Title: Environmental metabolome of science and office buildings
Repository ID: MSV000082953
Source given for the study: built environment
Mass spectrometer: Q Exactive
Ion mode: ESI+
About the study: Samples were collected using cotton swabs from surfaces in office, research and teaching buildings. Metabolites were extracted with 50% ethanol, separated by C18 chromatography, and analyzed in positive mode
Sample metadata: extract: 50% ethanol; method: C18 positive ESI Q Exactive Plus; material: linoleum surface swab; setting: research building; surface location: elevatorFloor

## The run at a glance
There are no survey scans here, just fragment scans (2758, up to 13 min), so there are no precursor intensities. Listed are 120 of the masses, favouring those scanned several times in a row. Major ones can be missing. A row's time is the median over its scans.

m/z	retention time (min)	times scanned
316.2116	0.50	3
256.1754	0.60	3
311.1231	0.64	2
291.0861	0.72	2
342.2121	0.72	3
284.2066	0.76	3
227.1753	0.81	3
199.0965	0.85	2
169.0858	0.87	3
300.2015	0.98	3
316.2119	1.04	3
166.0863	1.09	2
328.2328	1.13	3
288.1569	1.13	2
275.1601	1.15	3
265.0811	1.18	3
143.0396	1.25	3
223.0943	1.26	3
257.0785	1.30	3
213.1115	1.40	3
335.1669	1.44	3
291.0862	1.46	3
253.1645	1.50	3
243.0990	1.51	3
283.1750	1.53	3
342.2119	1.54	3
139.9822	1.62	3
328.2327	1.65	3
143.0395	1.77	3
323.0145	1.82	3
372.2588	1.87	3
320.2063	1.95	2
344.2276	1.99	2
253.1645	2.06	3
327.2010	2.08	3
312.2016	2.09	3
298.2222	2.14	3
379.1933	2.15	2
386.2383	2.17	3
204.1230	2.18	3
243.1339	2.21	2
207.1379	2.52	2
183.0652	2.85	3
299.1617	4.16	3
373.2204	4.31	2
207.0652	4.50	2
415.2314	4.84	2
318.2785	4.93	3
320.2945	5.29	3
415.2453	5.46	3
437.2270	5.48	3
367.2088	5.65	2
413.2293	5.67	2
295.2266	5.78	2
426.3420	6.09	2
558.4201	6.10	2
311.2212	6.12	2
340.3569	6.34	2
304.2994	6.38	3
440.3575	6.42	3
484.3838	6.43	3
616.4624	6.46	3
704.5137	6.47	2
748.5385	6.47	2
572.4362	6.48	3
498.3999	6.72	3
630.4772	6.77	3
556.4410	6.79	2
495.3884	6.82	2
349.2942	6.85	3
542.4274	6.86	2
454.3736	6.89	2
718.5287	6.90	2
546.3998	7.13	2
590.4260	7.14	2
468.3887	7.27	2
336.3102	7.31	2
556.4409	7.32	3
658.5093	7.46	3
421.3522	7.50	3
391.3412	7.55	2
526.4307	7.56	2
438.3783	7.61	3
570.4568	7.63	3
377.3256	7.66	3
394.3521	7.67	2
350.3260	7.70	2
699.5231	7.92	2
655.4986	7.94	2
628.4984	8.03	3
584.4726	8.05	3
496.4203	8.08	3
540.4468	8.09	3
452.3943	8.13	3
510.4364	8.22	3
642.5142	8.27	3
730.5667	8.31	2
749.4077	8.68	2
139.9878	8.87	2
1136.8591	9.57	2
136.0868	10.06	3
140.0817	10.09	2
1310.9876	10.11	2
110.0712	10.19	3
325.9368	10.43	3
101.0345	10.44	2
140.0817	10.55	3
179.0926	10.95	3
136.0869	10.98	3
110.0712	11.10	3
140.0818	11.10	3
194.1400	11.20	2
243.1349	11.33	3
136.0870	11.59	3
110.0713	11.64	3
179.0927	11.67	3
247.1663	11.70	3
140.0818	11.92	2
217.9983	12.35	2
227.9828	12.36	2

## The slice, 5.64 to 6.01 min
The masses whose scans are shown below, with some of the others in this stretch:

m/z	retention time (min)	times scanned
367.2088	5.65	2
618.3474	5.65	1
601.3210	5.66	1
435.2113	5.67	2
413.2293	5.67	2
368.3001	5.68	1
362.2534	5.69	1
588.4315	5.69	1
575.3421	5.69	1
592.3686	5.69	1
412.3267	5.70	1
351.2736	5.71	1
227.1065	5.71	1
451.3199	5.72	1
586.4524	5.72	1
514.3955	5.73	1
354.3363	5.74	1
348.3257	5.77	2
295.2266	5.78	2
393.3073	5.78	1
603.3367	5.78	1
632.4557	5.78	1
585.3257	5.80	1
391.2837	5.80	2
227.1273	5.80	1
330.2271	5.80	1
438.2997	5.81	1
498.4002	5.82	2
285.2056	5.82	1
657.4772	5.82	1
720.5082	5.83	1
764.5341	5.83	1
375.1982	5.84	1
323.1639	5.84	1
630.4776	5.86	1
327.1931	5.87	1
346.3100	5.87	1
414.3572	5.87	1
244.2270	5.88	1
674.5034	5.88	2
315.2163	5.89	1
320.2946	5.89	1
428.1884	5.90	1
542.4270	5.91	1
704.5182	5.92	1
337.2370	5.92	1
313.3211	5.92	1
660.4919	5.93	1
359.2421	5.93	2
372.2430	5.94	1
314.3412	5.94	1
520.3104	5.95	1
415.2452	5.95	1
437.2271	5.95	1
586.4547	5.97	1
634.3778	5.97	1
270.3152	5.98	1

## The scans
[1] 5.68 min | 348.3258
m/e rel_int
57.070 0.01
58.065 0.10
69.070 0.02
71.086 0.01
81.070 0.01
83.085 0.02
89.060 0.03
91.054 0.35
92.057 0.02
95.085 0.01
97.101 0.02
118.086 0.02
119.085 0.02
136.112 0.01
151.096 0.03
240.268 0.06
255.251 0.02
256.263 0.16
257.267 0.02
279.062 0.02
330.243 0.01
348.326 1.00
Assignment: C23H42NO+; most likely C23H42NO as [M]+. No structure assigned. Confidence 0.91.
Annotated peaks: m/z 348.326 precursor; m/z 256.263 C16H34NO+; m/z 240.268 C16H34N+; m/z 119.085 C9H11+; m/z 97.101 C7H13+; m/z 95.085 C7H11+; m/z 91.054 C7H7+; m/z 83.085 C6H11+; m/z 69.070 C5H9+; m/z 58.065 C3H8N+
Chance of each structure for C23H42NO [M]+: CCCCCCCCCCCCC(O)C[N+](C)(C)Cc1ccccc1 (in silico), p=8%; CC(O)CCCCCCCCCCCC[N+](C)(C)Cc1ccccc1 (in silico), p=3%; none of these, p=89%

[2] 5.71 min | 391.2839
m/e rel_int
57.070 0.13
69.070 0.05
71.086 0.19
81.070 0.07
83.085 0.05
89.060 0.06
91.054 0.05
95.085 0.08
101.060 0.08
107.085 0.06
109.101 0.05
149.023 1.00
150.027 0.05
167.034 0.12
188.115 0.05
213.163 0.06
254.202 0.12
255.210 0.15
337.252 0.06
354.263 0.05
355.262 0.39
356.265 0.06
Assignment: Composition C24H39O4+; not identified further. Confidence 1.00.
Annotated peaks: m/z 355.262 C24H35O2+; m/z 337.252 C24H33O+; m/z 255.210 C19H27+; m/z 254.202 C19H26+•; m/z 213.163 C16H21+; m/z 167.034 C8H7O4+; m/z 149.023 C8H5O3+; m/z 109.101 C8H13+; m/z 107.085 C8H11+; m/z 101.060 C5H9O2+; m/z 95.085 C7H11+; m/z 91.054 C7H7+; m/z 83.085 C6H11+; m/z 81.070 C6H9+; m/z 71.086 C5H11+; m/z 69.070 C5H9+; m/z 57.070 C4H9+

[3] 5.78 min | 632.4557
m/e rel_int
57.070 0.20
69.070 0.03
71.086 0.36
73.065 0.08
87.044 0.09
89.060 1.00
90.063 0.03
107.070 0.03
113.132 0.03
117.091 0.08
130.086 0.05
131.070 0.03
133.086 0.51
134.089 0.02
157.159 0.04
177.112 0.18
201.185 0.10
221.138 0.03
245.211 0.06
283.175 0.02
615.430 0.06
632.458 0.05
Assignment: Level 3: related to the [M+NH4]+ ion of Polidocanol, CCCCCCCCCCCCOCCOCCOCCOCCOCCOCCOCCOCCOCCO, with +O2 (+31.9898 Da). That gives C30H62O12 ([M+NH4]+). Probably two more oxygens; the site is not known. The scaffold is a hypothesis.
Annotated peaks: m/z 632.458 precursor; m/z 615.430 C30H63O12+; m/z 283.175 C12H27O7+; m/z 245.211 C14H29O3+; m/z 221.138 C10H21O5+; m/z 201.185 C12H25O2+; m/z 177.112 C8H17O4+; m/z 131.070 C6H11O3+; m/z 117.091 C6H13O2+; m/z 113.132 C8H17+; m/z 107.070 C4H11O3+; m/z 89.060 C4H9O2+; m/z 87.044 C4H7O2+; m/z 73.065 C4H9O+; m/z 71.086 C5H11+; m/z 69.070 C5H9+; m/z 57.070 C4H9+

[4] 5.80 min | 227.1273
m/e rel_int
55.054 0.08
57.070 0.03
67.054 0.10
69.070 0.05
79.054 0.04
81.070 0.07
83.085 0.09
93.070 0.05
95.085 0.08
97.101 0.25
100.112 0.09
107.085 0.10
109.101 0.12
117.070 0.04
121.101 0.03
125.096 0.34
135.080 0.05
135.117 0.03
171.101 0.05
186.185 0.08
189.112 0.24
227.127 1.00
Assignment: Composition C12H19O4+; not identified further. Possibly formed in the source. Confidence 0.99.
Annotated peaks: m/z 227.127 precursor; m/z 189.112 C9H17O4+; m/z 171.101 C9H15O3+; m/z 135.117 C10H15+; m/z 135.080 C9H11O+; m/z 125.096 C8H13O+; m/z 121.101 C9H13+; m/z 117.070 C9H9+; m/z 109.101 C8H13+; m/z 107.085 C8H11+; m/z 97.101 C7H13+; m/z 95.085 C7H11+; m/z 93.070 C7H9+; m/z 83.085 C6H11+; m/z 81.070 C6H9+; m/z 79.054 C6H7+; m/z 69.070 C5H9+; m/z 67.054 C5H7+; m/z 57.070 C4H9+; m/z 55.054 C4H7+

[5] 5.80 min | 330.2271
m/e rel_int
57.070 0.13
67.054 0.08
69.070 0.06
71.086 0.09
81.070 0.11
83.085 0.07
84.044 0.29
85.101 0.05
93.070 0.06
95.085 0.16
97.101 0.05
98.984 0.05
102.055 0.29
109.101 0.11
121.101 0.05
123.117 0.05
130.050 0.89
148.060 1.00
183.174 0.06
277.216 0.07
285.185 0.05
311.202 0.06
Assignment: Putatively glutamate dodecanoic acid (C17H31NO5, [M+H]+): CCCCCCCCCCCC(=O)NC(CCC(=O)O)C(=O)O The spectrum does not place double bonds or branches.
Annotated peaks: m/z 183.174 C12H23O+; m/z 148.060 C5H10NO4+; m/z 130.050 C5H8NO3+; m/z 123.117 C9H15+; m/z 109.101 C8H13+; m/z 102.055 C4H8NO2+; m/z 97.101 C7H13+; m/z 95.085 C7H11+; m/z 85.101 C6H13+; m/z 84.044 C4H6NO+; m/z 83.085 C6H11+; m/z 81.070 C6H9+; m/z 71.086 C5H11+; m/z 69.070 C5H9+; m/z 67.054 C5H7+; m/z 57.070 C4H9+

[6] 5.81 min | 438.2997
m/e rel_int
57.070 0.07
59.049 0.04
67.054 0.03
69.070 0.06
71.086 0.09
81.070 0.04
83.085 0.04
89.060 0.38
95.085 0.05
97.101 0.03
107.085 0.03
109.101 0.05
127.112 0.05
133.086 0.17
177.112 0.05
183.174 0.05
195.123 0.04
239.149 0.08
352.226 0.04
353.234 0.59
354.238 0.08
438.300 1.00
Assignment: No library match. No confident formula. By mass alone: 127.112 C8H15O+, 109.101 C8H13+, 97.101 C7H13+, 95.085 C7H11+, 89.060 C4H9O2+, 83.085 C6H11+, 81.070 C6H9+, 71.086 C5H11+, 69.070 C5H9+, 67.054 C5H7+, 59.049 C3H7O+, 57.070 C4H9+. Possible markers: 89.060 (polyethylene glycol unit).

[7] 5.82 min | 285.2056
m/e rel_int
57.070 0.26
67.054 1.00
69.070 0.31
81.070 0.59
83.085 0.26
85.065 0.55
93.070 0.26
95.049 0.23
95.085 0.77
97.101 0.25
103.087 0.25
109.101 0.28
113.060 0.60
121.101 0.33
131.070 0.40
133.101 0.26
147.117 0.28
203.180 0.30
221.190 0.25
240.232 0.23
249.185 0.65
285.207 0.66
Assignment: Composition C16H29O4+; not identified further. Confidence 0.99.
Annotated peaks: m/z 285.207 precursor; m/z 249.185 C16H25O2+; m/z 221.190 C15H25O+; m/z 203.180 C15H23+; m/z 147.117 C11H15+; m/z 131.070 C6H11O3+; m/z 121.101 C9H13+; m/z 113.060 C6H9O2+; m/z 109.101 C8H13+; m/z 97.101 C7H13+; m/z 95.085 C7H11+; m/z 95.049 C6H7O+; m/z 93.070 C7H9+; m/z 85.065 C5H9O+; m/z 83.085 C6H11+; m/z 81.070 C6H9+; m/z 69.070 C5H9+; m/z 67.054 C5H7+; m/z 57.070 C4H9+

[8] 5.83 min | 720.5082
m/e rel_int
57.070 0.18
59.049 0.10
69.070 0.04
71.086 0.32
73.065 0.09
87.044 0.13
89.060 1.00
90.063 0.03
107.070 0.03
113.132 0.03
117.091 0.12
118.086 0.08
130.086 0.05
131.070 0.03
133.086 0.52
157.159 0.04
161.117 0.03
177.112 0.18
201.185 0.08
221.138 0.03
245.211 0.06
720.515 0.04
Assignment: C34H74NO14+; most likely C34H70O14 as [M+NH4]+. No structure assigned. Confidence 0.93. Class: Organooxygen compounds.
Annotated peaks: m/z 720.515 precursor; m/z 245.211 C14H29O3+; m/z 201.185 C12H25O2+; m/z 177.112 C8H17O4+; m/z 117.091 C6H13O2+; m/z 89.060 C4H9O2+; m/z 87.044 C4H7O2+; m/z 73.065 C4H9O+; m/z 71.086 C5H11+; m/z 59.049 C3H7O+; m/z 57.070 C4H9+
Chance of each structure for C34H70O14 [M+NH4]+: CCCCCCCCOCCOCCOCCOCCOCCOCCOCCOCCOCCOCCOCCOCCOCCO, p=43%; none of these, p=57%

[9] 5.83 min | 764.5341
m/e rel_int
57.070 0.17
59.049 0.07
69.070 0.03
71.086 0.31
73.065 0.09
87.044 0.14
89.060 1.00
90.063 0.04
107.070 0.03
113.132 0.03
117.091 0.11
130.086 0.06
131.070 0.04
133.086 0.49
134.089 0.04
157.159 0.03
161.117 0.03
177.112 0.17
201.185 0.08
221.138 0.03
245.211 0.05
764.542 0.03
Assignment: [M+NH4]+ of C36H74O15; a weak lead is CCCCCCCCOCCOCCOCCOCCOCCOCCOCCOCCOCCOCCOCCOCCOCCOCCO or something close to it. Confidence 0.51.
Annotated peaks: m/z 764.542 precursor; m/z 245.211 C14H29O3+; m/z 201.185 C12H25O2+; m/z 177.112 C8H17O4+; m/z 117.091 C6H13O2+; m/z 89.060 C4H9O2+; m/z 87.044 C4H7O2+; m/z 73.065 C4H9O+; m/z 71.086 C5H11+; m/z 59.049 C3H7O+; m/z 57.070 C4H9+
Chance of each structure for C36H74O15 [M+NH4]+: CCCCCCCCOCCOCCOCCOCCOCCOCCOCCOCCOCCOCCOCCOCCOCCOCCO, p=29%; none of these, p=71%

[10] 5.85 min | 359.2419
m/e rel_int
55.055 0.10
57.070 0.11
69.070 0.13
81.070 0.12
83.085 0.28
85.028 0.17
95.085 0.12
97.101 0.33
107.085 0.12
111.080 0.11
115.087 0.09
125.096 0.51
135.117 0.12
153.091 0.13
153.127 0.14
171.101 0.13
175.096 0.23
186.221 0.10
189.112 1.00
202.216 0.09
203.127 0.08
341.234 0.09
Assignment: C19H35O6+; most likely C19H34O6 as [M+H]+. No structure assigned. Confidence 0.97.
Annotated peaks: m/z 203.127 C10H19O4+; m/z 189.112 C9H17O4+; m/z 175.096 C8H15O4+; m/z 171.101 C9H15O3+; m/z 153.127 C10H17O+; m/z 153.091 C9H13O2+; m/z 135.117 C10H15+; m/z 125.096 C8H13O+; m/z 111.080 C7H11O+; m/z 107.085 C8H11+; m/z 97.101 C7H13+; m/z 95.085 C7H11+; m/z 85.028 C4H5O2+; m/z 83.085 C6H11+; m/z 81.070 C6H9+; m/z 69.070 C5H9+; m/z 57.070 C4H9+; m/z 55.055 C4H7+

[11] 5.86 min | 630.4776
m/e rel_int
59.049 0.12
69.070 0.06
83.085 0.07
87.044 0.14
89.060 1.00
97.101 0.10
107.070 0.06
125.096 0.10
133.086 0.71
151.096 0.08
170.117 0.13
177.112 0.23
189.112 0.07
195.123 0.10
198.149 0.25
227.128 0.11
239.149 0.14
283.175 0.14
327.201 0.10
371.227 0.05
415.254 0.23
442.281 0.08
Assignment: Tentative composition C31H68NO11+. Confidence 0.82.
Annotated peaks: m/z 415.254 C18H39O10+; m/z 371.227 C16H35O9+; m/z 327.201 C14H31O8+; m/z 283.175 C12H27O7+; m/z 239.149 C10H23O6+; m/z 227.128 C12H19O4+; m/z 198.149 C11H20NO2+; m/z 195.123 C8H19O5+; m/z 189.112 C9H17O4+; m/z 177.112 C8H17O4+; m/z 170.117 C9H16NO2+; m/z 151.096 C6H15O4+; m/z 125.096 C8H13O+; m/z 107.070 C4H11O3+; m/z 97.101 C7H13+; m/z 89.060 C4H9O2+; m/z 87.044 C4H7O2+; m/z 83.085 C6H11+; m/z 69.070 C5H9+; m/z 59.049 C3H7O+

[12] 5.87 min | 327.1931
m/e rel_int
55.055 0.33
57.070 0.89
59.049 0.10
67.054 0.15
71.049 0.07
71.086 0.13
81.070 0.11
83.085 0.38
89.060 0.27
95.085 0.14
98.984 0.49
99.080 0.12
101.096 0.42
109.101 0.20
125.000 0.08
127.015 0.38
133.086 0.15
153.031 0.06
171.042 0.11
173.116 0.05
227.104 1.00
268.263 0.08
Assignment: C14H32O6P+; most likely C14H31O6P as [M+H]+. No structure assigned. Confidence 0.94.
Annotated peaks: m/z 227.104 C8H20O5P+; m/z 171.042 C4H12O5P+; m/z 153.031 C4H10O4P+; m/z 127.015 C2H8O4P+; m/z 125.000 C2H6O4P+; m/z 109.101 C8H13+; m/z 101.096 C6H13O+; m/z 99.080 C6H11O+; m/z 98.984 H4O4P+; m/z 95.085 C7H11+; m/z 89.060 C4H9O2+; m/z 83.085 C6H11+; m/z 81.070 C6H9+; m/z 71.086 C5H11+; m/z 71.049 C4H7O+; m/z 67.054 C5H7+; m/z 59.049 C3H7O+; m/z 57.070 C4H9+; m/z 55.055 C4H7+
Chance of each structure for C14H31O6P [M+H]+: CCCCOCCOP(=O)(OCC)OCCOCCCC (in silico), p=12%; none of these, p=88%

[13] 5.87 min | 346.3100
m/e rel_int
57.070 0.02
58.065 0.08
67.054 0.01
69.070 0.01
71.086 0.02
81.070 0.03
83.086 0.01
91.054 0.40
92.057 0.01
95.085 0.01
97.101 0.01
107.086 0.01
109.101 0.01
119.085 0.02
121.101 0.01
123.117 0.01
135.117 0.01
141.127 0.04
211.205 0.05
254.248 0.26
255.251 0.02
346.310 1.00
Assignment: C23H40NO+; most likely C23H40NO as [M]+. No structure assigned. Confidence 0.95.
Annotated peaks: m/z 346.310 precursor; m/z 254.248 C16H32NO+; m/z 211.205 C14H27O+; m/z 141.127 C9H17O+; m/z 91.054 C7H7+; m/z 81.070 C6H9+; m/z 71.086 C5H11+; m/z 58.065 C3H8N+; m/z 57.070 C4H9+
Chance of each structure for C23H40NO [M]+: CC(=O)CCCCCCCCCCCC[N+](C)(C)Cc1ccccc1, p=11%; none of these, p=89%

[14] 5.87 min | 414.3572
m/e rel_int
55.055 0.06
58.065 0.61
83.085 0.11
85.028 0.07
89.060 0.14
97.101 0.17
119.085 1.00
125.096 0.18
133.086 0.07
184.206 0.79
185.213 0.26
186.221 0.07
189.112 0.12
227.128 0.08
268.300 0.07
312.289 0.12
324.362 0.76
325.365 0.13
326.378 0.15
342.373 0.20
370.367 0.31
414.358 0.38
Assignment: Tentative composition C24H48NO4+. Confidence 0.77.
Annotated peaks: m/z 414.358 precursor; m/z 370.367 C23H48NO2+; m/z 342.373 C22H48NO+; m/z 326.378 C22H48N+; m/z 324.362 C22H46N+; m/z 312.289 C19H38NO2+; m/z 268.300 C18H38N+; m/z 227.128 C12H19O4+; m/z 189.112 C9H17O4+; m/z 186.221 C12H28N+; m/z 184.206 C12H26N+; m/z 125.096 C8H13O+; m/z 119.085 C9H11+; m/z 97.101 C7H13+; m/z 85.028 C4H5O2+; m/z 83.085 C6H11+; m/z 58.065 C3H8N+; m/z 55.055 C4H7+

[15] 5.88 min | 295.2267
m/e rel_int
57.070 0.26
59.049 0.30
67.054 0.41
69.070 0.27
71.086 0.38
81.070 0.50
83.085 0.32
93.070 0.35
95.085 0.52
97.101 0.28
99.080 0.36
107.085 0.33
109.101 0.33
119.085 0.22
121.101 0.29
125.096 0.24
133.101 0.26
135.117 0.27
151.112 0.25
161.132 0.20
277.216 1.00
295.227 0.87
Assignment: Composition C18H31O3+; not identified further. Confidence 1.00.
Annotated peaks: m/z 295.227 precursor; m/z 277.216 C18H29O2+; m/z 161.132 C12H17+; m/z 151.112 C10H15O+; m/z 135.117 C10H15+; m/z 125.096 C8H13O+; m/z 121.101 C9H13+; m/z 119.085 C9H11+; m/z 109.101 C8H13+; m/z 107.085 C8H11+; m/z 99.080 C6H11O+; m/z 97.101 C7H13+; m/z 95.085 C7H11+; m/z 93.070 C7H9+; m/z 83.085 C6H11+; m/z 81.070 C6H9+; m/z 71.086 C5H11+; m/z 69.070 C5H9+; m/z 67.054 C5H7+; m/z 59.049 C3H7O+; m/z 57.070 C4H9+

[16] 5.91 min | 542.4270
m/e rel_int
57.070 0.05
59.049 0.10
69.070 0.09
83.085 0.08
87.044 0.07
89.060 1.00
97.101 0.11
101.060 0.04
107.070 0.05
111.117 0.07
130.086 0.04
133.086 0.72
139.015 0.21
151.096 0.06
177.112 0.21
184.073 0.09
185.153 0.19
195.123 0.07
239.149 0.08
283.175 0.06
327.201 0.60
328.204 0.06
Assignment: C27H60NO9+; most likely C27H56O9 as [M+NH4]+. No structure assigned. Confidence 0.79.
Annotated peaks: m/z 327.201 C14H31O8+; m/z 283.175 C12H27O7+; m/z 239.149 C10H23O6+; m/z 195.123 C8H19O5+; m/z 185.153 C11H21O2+; m/z 177.112 C8H17O4+; m/z 151.096 C6H15O4+; m/z 111.117 C8H15+; m/z 107.070 C4H11O3+; m/z 97.101 C7H13+; m/z 89.060 C4H9O2+; m/z 87.044 C4H7O2+; m/z 83.085 C6H11+; m/z 69.070 C5H9+; m/z 59.049 C3H7O+; m/z 57.070 C4H9+
Chance of each structure for C27H56O9 [M+NH4]+: CCCCCCCCCCCOCCOCCOCCOCCOCCOCCOCCOCCO, p=13%; none of these, p=87%

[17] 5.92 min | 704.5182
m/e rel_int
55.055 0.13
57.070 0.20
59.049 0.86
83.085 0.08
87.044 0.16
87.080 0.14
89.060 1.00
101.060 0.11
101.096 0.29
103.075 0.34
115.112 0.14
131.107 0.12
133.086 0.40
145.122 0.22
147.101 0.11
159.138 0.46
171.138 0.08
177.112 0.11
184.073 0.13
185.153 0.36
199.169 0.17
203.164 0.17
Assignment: C34H74NO13+; most likely C34H70O13 as [M+NH4]+. No structure assigned. Confidence 0.93. Class: Organooxygen compounds.
Annotated peaks: m/z 203.164 C11H23O3+; m/z 199.169 C12H23O2+; m/z 185.153 C11H21O2+; m/z 177.112 C8H17O4+; m/z 171.138 C10H19O2+; m/z 159.138 C9H19O2+; m/z 147.101 C7H15O3+; m/z 145.122 C8H17O2+; m/z 131.107 C7H15O2+; m/z 115.112 C7H15O+; m/z 103.075 C5H11O2+; m/z 101.096 C6H13O+; m/z 101.060 C5H9O2+; m/z 89.060 C4H9O2+; m/z 87.080 C5H11O+; m/z 87.044 C4H7O2+; m/z 83.085 C6H11+; m/z 59.049 C3H7O+; m/z 57.070 C4H9+; m/z 55.055 C4H7+

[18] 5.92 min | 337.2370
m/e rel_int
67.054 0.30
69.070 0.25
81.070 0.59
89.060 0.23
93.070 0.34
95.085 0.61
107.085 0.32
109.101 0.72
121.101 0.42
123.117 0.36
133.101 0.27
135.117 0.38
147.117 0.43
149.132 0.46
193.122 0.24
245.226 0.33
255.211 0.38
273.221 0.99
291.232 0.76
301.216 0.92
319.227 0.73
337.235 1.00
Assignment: C20H33O4+; most likely C20H32O4 as [M+H]+. No structure assigned. Confidence 0.81.
Annotated peaks: m/z 337.235 precursor; m/z 319.227 C20H31O3+; m/z 301.216 C20H29O2+; m/z 291.232 C19H31O2+; m/z 273.221 C19H29O+; m/z 255.211 C19H27+; m/z 245.226 C18H29+; m/z 193.122 C12H17O2+; m/z 149.132 C11H17+; m/z 147.117 C11H15+; m/z 135.117 C10H15+; m/z 123.117 C9H15+; m/z 121.101 C9H13+; m/z 109.101 C8H13+; m/z 107.085 C8H11+; m/z 95.085 C7H11+; m/z 93.070 C7H9+; m/z 81.070 C6H9+; m/z 69.070 C5H9+; m/z 67.054 C5H7+

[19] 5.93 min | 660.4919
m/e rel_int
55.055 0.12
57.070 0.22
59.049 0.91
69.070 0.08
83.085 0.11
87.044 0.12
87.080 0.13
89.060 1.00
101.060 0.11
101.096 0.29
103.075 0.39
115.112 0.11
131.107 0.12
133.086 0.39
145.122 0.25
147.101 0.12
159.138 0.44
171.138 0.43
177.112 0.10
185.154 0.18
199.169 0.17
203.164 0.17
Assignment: C32H70NO12+; most likely C32H66O12 as [M+NH4]+. No structure assigned. Confidence 0.96. Class: Organooxygen compounds.
Annotated peaks: m/z 203.164 C11H23O3+; m/z 199.169 C12H23O2+; m/z 185.154 C11H21O2+; m/z 177.112 C8H17O4+; m/z 171.138 C10H19O2+; m/z 159.138 C9H19O2+; m/z 147.101 C7H15O3+; m/z 145.122 C8H17O2+; m/z 131.107 C7H15O2+; m/z 115.112 C7H15O+; m/z 103.075 C5H11O2+; m/z 101.096 C6H13O+; m/z 101.060 C5H9O2+; m/z 89.060 C4H9O2+; m/z 87.080 C5H11O+; m/z 87.044 C4H7O2+; m/z 83.085 C6H11+; m/z 69.070 C5H9+; m/z 59.049 C3H7O+; m/z 57.070 C4H9+; m/z 55.055 C4H7+

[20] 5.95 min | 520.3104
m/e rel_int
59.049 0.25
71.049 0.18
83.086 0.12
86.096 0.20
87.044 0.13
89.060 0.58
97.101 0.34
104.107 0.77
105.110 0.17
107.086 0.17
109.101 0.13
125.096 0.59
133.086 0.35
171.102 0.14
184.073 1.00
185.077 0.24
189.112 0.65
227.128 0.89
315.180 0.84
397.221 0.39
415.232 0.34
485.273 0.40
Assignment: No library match. No confident formula. Neutral losses: H2O + NH3 to 485.273. By mass alone: 171.102 C9H15O3+, 125.096 C8H13O+, 109.101 C8H13+, 107.086 C8H11+, 104.107 C5H14NO+, 97.101 C7H13+, 89.060 C4H9O2+, 87.044 C4H7O2+, 86.096 C5H12N+, 83.086 C6H11+, 71.049 C4H7O+, 59.049 C3H7O+. Possible markers: 104.107 (choline), 89.060 (polyethylene glycol unit).

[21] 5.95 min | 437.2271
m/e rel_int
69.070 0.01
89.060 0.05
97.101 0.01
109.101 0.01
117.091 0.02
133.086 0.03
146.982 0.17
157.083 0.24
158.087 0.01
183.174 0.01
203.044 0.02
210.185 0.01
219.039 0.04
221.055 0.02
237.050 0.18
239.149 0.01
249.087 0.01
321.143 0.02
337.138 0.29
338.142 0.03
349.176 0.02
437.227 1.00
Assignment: C18H39NaO8P+; most likely C18H39O8P as [M+Na]+. No structure assigned. Confidence 0.94.
Annotated peaks: m/z 437.227 precursor; m/z 349.176 C14H31NaO6P+; m/z 337.138 C12H27NaO7P+; m/z 321.143 C12H27NaO6P+; m/z 237.050 C6H15NaO6P+; m/z 221.055 C6H15NaO5P+; m/z 219.039 C6H13NaO5P+; m/z 203.044 C6H13NaO4P+; m/z 157.083 C6H14NaO3+; m/z 146.982 C2H5NaO4P+; m/z 117.091 C6H13O2+; m/z 89.060 C4H9O2+; m/z 69.070 C5H9+
Chance of each structure for C18H39O8P [M+Na]+: bis(2-butoxyethyl) 2-(4-hydroxybutoxy)ethyl phosphate, CCCCOCCOP(=O)(OCCOCCCC)OCCOCCCCO, p=36%; bis(2-butoxyethyl) 2-(3-hydroxybutoxy)ethyl phosphate, CCCCOCCOP(=O)(OCCOCCCC)OCCOCCC(C)O, p=25%; bis(2-butoxyethyl) 2-(2-hydroxybutoxy)ethyl phosphate, CCCCOCCOP(=O)(OCCOCCCC)OCCOCC(O)CC (in silico), p=4%; none of these, p=35%

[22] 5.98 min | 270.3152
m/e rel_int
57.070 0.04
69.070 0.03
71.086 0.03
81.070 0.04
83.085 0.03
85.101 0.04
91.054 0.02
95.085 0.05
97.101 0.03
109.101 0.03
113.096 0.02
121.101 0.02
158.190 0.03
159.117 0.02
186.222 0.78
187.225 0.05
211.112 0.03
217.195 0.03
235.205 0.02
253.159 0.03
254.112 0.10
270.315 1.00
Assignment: Composition C18H40N+; not identified further. Confidence 0.98.
Annotated peaks: m/z 270.315 precursor; m/z 186.222 C12H28N+; m/z 85.101 C6H13+; m/z 57.070 C4H9+

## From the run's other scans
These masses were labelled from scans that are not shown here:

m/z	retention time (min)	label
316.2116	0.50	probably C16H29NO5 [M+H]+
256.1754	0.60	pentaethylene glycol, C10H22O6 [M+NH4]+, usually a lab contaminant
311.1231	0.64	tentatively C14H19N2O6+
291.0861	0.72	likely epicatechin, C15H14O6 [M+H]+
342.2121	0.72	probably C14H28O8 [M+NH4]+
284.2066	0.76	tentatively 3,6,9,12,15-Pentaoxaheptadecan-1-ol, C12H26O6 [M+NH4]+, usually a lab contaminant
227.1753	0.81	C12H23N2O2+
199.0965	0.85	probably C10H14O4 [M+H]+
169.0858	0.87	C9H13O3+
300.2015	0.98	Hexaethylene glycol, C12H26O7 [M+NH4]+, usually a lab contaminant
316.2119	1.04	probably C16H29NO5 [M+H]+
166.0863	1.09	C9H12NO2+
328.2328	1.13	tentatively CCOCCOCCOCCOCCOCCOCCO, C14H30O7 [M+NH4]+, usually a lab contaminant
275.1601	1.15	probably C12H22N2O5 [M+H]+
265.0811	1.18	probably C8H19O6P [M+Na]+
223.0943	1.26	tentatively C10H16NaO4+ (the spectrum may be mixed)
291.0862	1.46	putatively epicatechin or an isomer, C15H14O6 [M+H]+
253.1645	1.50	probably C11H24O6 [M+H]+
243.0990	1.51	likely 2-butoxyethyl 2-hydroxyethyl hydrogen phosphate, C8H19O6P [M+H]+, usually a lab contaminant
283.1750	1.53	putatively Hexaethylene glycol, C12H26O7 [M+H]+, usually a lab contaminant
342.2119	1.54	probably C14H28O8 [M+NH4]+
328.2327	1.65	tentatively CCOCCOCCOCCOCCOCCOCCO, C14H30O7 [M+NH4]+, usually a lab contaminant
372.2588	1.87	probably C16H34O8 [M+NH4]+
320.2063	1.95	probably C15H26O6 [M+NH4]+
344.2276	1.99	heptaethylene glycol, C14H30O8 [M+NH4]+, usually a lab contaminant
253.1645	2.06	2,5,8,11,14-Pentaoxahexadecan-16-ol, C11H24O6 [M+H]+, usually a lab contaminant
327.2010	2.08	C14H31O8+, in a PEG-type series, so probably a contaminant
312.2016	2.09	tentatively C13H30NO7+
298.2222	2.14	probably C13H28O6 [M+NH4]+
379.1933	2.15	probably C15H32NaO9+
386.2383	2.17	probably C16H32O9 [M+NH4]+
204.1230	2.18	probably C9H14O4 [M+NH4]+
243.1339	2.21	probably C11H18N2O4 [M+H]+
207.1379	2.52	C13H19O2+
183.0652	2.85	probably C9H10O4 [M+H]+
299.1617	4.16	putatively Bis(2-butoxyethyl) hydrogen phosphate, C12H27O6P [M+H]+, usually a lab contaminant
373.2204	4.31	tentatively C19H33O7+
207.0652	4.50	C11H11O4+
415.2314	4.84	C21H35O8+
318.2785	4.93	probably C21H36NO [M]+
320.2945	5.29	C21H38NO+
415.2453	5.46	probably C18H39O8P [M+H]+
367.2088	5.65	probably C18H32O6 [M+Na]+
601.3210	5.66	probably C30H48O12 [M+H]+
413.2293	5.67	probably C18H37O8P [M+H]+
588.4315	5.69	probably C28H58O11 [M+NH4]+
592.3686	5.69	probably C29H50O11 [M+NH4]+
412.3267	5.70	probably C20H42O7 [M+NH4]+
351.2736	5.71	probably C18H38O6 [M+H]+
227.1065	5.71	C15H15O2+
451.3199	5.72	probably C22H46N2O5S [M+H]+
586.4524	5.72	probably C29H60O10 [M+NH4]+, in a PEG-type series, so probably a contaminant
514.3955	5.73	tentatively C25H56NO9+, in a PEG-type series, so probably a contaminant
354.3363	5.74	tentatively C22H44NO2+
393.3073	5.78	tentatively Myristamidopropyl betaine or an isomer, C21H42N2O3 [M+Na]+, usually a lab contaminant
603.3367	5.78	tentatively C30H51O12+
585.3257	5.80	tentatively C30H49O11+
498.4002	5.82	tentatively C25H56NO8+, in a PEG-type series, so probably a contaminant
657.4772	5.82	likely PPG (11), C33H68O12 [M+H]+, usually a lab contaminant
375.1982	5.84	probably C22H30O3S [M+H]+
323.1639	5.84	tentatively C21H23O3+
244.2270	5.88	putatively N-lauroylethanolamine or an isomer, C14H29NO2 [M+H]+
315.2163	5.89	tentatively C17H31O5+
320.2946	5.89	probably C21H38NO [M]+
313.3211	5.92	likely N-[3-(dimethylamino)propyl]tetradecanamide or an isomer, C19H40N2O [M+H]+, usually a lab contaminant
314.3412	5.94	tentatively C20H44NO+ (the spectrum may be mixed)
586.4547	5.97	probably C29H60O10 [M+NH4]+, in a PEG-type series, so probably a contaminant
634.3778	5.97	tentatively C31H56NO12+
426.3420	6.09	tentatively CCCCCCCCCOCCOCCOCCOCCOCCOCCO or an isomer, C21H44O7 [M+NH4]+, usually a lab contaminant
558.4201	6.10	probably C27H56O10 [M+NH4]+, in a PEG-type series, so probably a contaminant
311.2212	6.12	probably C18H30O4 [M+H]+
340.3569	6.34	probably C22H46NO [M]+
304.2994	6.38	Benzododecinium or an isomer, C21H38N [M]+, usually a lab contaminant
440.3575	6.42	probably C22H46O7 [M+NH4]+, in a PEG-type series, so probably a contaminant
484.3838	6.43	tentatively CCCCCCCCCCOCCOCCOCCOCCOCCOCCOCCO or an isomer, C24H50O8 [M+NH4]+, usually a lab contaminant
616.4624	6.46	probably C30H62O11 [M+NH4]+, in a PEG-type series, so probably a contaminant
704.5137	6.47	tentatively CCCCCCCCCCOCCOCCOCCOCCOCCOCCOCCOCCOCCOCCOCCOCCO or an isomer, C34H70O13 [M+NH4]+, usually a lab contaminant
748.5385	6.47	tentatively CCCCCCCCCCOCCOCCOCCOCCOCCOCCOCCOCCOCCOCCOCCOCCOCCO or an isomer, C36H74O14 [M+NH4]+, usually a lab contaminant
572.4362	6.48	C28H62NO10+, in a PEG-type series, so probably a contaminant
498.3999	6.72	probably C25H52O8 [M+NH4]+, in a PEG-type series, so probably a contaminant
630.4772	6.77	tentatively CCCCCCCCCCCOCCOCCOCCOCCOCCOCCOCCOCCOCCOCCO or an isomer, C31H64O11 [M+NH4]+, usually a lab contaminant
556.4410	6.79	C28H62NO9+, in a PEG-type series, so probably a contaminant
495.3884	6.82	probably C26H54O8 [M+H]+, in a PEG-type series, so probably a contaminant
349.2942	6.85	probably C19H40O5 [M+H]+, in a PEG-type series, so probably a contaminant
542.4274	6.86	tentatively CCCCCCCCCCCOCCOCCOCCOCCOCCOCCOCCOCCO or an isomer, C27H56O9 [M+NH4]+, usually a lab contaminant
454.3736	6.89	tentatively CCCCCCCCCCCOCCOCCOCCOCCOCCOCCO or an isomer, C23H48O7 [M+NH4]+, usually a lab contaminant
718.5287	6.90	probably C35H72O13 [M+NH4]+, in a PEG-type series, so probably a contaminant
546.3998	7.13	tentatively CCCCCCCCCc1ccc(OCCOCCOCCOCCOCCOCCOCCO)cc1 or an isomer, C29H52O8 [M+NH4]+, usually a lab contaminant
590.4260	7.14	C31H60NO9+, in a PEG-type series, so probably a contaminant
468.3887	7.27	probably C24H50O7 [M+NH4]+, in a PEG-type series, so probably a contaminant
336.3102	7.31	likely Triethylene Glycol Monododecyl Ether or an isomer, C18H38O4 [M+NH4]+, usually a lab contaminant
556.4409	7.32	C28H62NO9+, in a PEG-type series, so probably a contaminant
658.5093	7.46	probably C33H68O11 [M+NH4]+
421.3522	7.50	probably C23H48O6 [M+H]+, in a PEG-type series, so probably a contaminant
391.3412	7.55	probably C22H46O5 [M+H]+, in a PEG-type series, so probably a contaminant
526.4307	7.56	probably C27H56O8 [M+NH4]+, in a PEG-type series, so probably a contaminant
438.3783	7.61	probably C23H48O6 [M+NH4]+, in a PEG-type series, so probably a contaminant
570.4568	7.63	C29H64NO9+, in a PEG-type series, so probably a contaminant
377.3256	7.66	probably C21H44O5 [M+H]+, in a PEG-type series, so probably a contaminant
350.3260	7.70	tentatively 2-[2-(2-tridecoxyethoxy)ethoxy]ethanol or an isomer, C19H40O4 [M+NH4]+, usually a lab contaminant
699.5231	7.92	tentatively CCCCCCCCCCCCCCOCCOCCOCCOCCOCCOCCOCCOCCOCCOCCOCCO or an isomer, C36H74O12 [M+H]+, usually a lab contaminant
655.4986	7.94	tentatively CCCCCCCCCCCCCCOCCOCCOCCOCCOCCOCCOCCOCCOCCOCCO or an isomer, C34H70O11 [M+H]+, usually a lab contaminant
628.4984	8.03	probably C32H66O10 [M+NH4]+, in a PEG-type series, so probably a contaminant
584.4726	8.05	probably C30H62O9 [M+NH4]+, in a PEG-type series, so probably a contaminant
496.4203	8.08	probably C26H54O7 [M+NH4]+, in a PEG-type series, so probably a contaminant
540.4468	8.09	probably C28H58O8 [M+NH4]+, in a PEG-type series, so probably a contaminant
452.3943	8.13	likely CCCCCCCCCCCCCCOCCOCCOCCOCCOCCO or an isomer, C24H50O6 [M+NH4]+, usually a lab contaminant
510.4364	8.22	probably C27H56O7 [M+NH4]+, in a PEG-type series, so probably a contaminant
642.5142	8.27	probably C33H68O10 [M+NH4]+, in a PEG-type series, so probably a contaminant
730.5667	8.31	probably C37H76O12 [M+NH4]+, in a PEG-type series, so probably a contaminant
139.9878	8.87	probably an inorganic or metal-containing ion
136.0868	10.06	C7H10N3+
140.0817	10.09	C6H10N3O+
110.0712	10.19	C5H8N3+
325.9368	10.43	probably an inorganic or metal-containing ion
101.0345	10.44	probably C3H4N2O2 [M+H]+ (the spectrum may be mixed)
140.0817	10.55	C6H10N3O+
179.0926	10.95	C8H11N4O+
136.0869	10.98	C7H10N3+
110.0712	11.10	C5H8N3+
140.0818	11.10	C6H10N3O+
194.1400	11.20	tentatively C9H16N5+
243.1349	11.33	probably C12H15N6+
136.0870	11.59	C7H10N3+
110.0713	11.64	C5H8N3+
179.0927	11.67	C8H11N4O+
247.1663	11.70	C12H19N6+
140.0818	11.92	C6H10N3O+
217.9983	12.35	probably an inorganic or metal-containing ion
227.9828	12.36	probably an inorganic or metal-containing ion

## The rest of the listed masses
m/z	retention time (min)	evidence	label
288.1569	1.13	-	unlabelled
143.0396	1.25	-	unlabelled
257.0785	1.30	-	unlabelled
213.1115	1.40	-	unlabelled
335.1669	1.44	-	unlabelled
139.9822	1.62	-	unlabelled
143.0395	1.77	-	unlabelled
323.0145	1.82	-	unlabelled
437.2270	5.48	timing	probably [M+Na]+ of the molecule that gives 415.2453 (C18H39O8P)
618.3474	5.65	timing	probably [M+NH4]+ of the molecule that gives 601.3210 (C30H48O12)
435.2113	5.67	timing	probably [M+Na]+ of the molecule that gives 413.2293 (C18H37O8P)
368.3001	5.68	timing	probably [M+NH4]+ of the molecule that gives 351.2736 (C18H38O6)
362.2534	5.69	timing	probably [M+NH4]+ of the molecule that gives 367.2088 (C18H32O6)
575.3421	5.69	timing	probably [M+H]+ of the molecule that gives 592.3686 (C29H50O11)
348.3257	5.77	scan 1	probably C23H42NO [M]+
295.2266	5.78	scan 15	C18H31O3+
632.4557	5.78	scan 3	probably C30H62O12 [M+NH4]+
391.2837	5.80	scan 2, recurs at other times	C24H39O4+ (perhaps background, or a peak's tail)
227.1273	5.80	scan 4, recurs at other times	C12H19O4+ (perhaps background, or a peak's tail)
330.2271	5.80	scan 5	putatively glutamate dodecanoic acid or an isomer, C17H31NO5 [M+H]+
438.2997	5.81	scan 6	unlabelled
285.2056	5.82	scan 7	C16H29O4+
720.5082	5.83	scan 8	probably C34H70O14 [M+NH4]+
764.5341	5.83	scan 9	tentatively CCCCCCCCOCCOCCOCCOCCOCCOCCOCCOCCOCCOCCOCCOCCOCCOCCO or an isomer, C36H74O15 [M+NH4]+, usually a lab contaminant
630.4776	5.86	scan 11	tentatively C31H68NO11+, in a PEG-type series, so probably a contaminant
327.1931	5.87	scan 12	probably C14H31O6P [M+H]+
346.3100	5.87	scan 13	probably C23H40NO [M]+
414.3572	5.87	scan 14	tentatively C24H48NO4+
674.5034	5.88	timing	probably [M+NH4]+ of the molecule that gives 657.4772 (likely PPG (11)), usually a lab contaminant
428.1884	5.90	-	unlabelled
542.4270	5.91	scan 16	probably C27H56O9 [M+NH4]+, in a PEG-type series, so probably a contaminant
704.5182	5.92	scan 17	probably C34H70O13 [M+NH4]+
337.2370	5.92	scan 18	probably C20H32O4 [M+H]+
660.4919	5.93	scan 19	probably C32H66O12 [M+NH4]+
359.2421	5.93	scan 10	probably C19H34O6 [M+H]+
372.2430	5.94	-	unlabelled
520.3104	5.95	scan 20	unlabelled
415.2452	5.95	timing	probably [M+H]+ of the molecule that gives 437.2271 (C18H39O8P)
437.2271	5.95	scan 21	probably C18H39O8P [M+Na]+
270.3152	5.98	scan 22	C18H40N+
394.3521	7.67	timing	probably [M+NH4]+ of the molecule that gives 377.3256 (C21H44O5), in a PEG-type series, so probably a contaminant
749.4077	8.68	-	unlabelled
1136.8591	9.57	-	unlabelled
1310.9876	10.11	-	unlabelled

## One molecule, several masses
- At 5.46 min, 2 masses probably come from one molecule, C18H39O8P: 415.2453 [M+H]+ and 437.2270 [M+Na]+.
- At 5.65 min, 2 masses probably come from one molecule, C18H32O6: 367.2088 [M+Na]+ and 362.2534 [M+NH4]+.
- At 5.66 min, 2 masses probably come from one molecule, C30H48O12: 601.3210 [M+H]+ and 618.3474 [M+NH4]+.
- At 5.67 min, 2 masses probably come from one molecule, C18H37O8P: 413.2293 [M+H]+ and 435.2113 [M+Na]+.
- At 5.69 min, 2 masses probably come from one molecule, C29H50O11: 592.3686 [M+NH4]+ and 575.3421 [M+H]+.
- At 5.71 min, 2 masses probably come from one molecule, C18H38O6: 351.2736 [M+H]+ and 368.3001 [M+NH4]+.
- At 5.82 min, 2 masses probably come from one molecule, likely PPG (11) (C33H68O12), usually a lab contaminant: 657.4772 [M+H]+ and 674.5034 [M+NH4]+.
- At 5.95 min, 2 masses probably come from one molecule, C18H39O8P: 437.2271 [M+Na]+ and 415.2452 [M+H]+.
- At 7.66 min, 2 masses probably come from one molecule, C21H44O5, in a PEG-type series, so probably a contaminant: 377.3256 [M+H]+ and 394.3521 [M+NH4]+.